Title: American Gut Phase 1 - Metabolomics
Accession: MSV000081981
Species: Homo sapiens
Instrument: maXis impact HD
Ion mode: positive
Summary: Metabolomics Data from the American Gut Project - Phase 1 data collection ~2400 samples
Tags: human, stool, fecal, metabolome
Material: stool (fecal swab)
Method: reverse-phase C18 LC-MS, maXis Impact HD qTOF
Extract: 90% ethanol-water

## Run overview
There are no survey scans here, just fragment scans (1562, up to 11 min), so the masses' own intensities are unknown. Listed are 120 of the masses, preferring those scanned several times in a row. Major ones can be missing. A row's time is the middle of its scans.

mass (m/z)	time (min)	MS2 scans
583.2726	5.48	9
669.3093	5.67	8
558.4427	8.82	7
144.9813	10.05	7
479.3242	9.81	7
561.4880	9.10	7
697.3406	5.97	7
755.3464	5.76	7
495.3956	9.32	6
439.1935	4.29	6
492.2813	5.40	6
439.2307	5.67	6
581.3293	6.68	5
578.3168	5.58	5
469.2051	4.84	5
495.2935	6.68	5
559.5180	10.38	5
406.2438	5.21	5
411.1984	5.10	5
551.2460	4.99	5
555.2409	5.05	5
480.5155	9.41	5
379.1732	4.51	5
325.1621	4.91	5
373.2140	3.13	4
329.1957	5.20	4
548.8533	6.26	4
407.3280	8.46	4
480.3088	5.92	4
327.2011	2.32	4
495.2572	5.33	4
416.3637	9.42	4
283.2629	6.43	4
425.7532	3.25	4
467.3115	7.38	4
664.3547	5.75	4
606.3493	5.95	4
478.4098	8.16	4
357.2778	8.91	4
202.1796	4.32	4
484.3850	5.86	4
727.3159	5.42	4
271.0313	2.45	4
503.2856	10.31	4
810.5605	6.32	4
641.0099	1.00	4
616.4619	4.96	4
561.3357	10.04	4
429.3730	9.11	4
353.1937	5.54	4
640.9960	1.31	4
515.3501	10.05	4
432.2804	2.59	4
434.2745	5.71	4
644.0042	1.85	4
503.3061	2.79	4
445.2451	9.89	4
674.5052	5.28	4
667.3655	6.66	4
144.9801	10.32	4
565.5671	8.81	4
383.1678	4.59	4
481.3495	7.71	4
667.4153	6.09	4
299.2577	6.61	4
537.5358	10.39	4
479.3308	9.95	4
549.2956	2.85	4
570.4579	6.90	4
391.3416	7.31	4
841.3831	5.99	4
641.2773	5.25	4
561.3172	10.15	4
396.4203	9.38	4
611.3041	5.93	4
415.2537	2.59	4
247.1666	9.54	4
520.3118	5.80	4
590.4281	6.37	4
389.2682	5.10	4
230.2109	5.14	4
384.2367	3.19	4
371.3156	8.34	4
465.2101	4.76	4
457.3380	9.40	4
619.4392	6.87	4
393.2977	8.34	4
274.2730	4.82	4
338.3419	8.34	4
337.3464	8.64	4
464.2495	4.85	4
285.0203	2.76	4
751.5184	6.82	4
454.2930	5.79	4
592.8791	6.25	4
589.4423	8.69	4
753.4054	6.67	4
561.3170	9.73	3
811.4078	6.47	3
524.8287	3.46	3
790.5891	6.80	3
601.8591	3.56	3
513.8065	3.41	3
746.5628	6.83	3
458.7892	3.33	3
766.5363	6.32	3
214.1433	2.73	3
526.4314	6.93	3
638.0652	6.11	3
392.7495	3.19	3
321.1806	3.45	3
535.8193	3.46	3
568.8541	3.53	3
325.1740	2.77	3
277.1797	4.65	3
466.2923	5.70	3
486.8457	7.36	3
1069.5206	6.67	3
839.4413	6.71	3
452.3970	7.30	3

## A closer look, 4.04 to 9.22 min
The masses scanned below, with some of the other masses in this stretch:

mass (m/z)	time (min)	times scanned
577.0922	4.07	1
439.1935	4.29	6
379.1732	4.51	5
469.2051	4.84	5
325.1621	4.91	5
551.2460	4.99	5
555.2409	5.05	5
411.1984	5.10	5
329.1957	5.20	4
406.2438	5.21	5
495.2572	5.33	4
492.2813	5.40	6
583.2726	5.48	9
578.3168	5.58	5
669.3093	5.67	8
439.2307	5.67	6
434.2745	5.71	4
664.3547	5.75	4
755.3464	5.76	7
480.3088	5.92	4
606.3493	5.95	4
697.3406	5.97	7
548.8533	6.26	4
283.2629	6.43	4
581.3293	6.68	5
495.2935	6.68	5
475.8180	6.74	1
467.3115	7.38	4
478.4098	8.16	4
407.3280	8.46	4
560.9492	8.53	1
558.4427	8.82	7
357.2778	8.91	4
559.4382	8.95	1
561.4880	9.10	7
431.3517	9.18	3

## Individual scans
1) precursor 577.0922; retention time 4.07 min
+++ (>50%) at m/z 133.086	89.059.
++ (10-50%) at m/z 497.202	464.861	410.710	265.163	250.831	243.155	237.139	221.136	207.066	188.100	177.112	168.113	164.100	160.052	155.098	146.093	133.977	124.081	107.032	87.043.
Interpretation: Small ions: 133.086 C6H13O3+, 89.059 C4H9O2+, 87.043 C4H7O2+. Often a marker: 133.086 (polyethylene glycol unit), 89.059 (polyethylene glycol unit); isomers are possible. No formula scored well. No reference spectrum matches.

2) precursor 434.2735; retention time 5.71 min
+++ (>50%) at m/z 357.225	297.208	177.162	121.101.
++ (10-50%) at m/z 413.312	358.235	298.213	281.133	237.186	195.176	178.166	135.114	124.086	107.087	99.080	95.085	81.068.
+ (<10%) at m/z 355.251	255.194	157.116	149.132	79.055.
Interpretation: The ion is C21H40NO8+. This scan alone may not settle the call.
Peaks: m/z 79.055 C6H7+; m/z 95.085 C7H11+; m/z 99.080 C6H11O+; m/z 121.101 C9H13+; m/z 149.132 C11H17+; m/z 255.194 C15H27O3+ (loss of C6H13NO5); m/z 297.208 C20H27NO+•; m/z 357.225 C19H33O6+ (loss of C2H7NO2)

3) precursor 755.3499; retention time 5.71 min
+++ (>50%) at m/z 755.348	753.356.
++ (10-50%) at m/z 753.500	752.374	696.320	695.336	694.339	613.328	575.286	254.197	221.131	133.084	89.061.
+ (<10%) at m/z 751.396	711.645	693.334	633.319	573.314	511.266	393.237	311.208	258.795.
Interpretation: Tentative composition C35H56NaO16+. Another ion of the same compound would help confirm this.

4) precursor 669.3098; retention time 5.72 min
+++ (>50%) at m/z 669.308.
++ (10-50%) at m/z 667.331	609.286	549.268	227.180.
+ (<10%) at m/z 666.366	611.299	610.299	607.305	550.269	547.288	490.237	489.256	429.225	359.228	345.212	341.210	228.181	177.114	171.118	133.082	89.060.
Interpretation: Tentative composition C31H50NaO14+.
Peaks: m/z 89.060 C4H9O2+; m/z 227.180 C17H23+; m/z 429.225 C23H34NaO6+; m/z 489.256 C20H41O13+ (loss of C11H9NaO); m/z 607.305 C30H48NaO11+ (loss of CH2O3); m/z 609.286 C29H46NaO12+ (loss of C2H4O2); m/z 611.299 C29H48NaO12+ (loss of C2H2O2); m/z 669.308 C31H50NaO14+ (precursor)

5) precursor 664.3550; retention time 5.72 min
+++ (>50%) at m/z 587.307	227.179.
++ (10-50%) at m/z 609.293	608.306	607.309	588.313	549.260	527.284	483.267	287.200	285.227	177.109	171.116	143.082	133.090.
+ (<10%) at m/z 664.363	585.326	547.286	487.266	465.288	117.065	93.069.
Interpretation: Tentative composition C31H54NO14+. Another ion of the same compound would help confirm this.
Peaks: m/z 93.069 C7H9+; m/z 171.116 C13H15+; m/z 227.179 C17H23+; m/z 287.200 C19H27O2+; m/z 487.266 C28H39O7+; m/z 527.284 C27H43O10+ (loss of C4H11NO4); m/z 547.286 C30H43O9+; m/z 585.326 C30H49O11+ (loss of CH5NO3); m/z 587.307 C29H47O12+ (loss of C2H7NO2)

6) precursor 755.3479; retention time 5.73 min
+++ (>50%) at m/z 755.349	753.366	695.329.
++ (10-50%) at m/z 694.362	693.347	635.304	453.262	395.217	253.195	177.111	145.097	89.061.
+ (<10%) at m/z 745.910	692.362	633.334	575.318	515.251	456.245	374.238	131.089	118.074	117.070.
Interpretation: Tentative composition C35H56NaO16+. Another ion of the same compound would help confirm this.
Peaks: m/z 117.070 C9H9+; m/z 253.195 C19H25+; m/z 395.217 C23H32NaO4+; m/z 453.262 C26H38NaO5+; m/z 633.334 C27H53O16+ (loss of C8H3Na); m/z 693.347 C34H54NaO13+ (loss of CH2O3); m/z 695.329 C35H51O14+; m/z 755.349 C35H56NaO16+ (precursor)

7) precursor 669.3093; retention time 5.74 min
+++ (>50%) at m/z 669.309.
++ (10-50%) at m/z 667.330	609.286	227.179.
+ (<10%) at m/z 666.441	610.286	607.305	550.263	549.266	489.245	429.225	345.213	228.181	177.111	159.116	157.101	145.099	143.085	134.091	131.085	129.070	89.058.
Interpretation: Tentative composition C31H50NaO14+.
Peaks: m/z 129.070 C10H9+; m/z 131.085 C10H11+; m/z 143.085 C11H11+; m/z 157.101 C12H13+; m/z 159.116 C12H15+; m/z 227.179 C17H23+; m/z 429.225 C23H34NaO6+; m/z 489.245 C25H38NaO8+ (loss of C6H12O6); m/z 550.263 C25H42O13+•; m/z 607.305 C30H48NaO11+ (loss of CH2O3); m/z 609.286 C29H46NaO12+ (loss of C2H4O2); m/z 669.309 C31H50NaO14+ (precursor)

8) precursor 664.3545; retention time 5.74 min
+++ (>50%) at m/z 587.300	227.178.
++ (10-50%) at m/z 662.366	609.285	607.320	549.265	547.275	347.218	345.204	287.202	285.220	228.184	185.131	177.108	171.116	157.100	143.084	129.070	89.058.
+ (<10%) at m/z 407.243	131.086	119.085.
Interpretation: Tentative composition C31H54NO14+. Another ion of the same compound would help confirm this.

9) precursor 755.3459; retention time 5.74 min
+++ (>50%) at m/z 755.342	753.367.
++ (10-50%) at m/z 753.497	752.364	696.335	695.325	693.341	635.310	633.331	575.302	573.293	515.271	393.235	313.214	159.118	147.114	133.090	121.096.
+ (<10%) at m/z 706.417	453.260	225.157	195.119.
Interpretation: Tentative composition C35H56NaO16+. Another ion of the same compound would help confirm this.

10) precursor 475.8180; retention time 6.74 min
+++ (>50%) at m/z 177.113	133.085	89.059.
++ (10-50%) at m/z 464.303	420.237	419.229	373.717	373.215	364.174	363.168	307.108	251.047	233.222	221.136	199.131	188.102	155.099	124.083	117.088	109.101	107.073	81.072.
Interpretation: Small ions: 109.101 C8H13+, 89.059 C4H9O2+. Often a marker: 89.059 (polyethylene glycol unit); isomers are possible. No formula scored well. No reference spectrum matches.

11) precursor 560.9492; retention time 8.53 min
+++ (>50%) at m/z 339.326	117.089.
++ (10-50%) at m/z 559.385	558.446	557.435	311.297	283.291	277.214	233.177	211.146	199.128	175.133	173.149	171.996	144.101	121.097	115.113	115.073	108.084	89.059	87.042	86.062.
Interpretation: Small ions: 115.113 C7H15O+, 89.059 C4H9O2+. No formula scored well. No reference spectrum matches.

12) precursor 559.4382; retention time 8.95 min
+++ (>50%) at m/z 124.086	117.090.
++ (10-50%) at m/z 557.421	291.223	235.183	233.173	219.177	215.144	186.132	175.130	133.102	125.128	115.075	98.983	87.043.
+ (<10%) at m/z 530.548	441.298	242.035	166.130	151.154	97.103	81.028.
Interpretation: Small ions: 124.086 C6H10N3+, 87.043 C4H7O2+. No formula scored well. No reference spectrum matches.

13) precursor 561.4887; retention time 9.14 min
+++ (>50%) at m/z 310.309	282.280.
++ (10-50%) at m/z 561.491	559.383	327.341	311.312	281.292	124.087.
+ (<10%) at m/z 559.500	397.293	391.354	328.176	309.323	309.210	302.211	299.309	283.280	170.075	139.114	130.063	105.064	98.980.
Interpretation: Tentative composition C36H65O4+. This scan alone may not settle the call.

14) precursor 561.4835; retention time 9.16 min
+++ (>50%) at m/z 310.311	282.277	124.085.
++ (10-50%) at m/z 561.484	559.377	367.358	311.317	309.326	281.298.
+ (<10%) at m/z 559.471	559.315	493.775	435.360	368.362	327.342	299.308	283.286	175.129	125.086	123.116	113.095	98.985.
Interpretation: Tentative composition C36H65O4+. This scan alone may not settle the call. Much of the strong signal is not assigned to this ion.

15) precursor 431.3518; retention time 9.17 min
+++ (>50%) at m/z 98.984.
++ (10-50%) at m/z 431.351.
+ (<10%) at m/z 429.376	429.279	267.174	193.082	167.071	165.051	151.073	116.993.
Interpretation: Tentative composition C28H47O3+. This scan alone may not settle the call. Much of the strong signal is not assigned to this ion.

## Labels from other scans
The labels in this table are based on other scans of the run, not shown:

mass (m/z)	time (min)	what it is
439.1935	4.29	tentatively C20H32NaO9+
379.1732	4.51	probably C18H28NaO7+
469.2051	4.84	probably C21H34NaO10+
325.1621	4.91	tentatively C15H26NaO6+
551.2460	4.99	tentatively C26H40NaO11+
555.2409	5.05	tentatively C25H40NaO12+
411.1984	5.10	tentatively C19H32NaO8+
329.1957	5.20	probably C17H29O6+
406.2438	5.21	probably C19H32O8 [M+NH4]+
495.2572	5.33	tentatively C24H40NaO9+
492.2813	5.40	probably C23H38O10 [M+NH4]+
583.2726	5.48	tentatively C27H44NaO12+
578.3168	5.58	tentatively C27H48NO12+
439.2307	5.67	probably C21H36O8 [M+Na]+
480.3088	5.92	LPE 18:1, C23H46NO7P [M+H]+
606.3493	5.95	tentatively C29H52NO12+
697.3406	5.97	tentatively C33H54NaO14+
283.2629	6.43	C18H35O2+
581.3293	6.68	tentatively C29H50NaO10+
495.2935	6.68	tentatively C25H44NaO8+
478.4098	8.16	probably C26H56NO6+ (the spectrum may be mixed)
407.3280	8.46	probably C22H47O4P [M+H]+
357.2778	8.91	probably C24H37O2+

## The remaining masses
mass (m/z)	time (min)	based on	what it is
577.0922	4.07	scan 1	unlabelled
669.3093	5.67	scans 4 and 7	tentatively C31H50NaO14+
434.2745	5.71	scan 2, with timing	probably [M+NH4]+ of the molecule that gives 439.2307 (C21H36O8)
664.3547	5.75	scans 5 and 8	tentatively C31H54NO14+
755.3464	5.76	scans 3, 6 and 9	tentatively C35H56NaO16+
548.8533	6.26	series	probably an ethoxylated polymer, in a series 44.026 Da apart in neutral mass
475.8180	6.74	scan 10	unlabelled
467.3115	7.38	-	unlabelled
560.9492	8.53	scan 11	unlabelled
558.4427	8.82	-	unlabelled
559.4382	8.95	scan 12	unlabelled
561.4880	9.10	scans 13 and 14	tentatively C36H65O4+
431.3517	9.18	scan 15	tentatively C28H47O3+ (the spectrum may be mixed)

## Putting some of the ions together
- At 5.67 min, 2 masses probably come from one molecule, C21H36O8: 439.2307 [M+Na]+ and 434.2745 [M+NH4]+.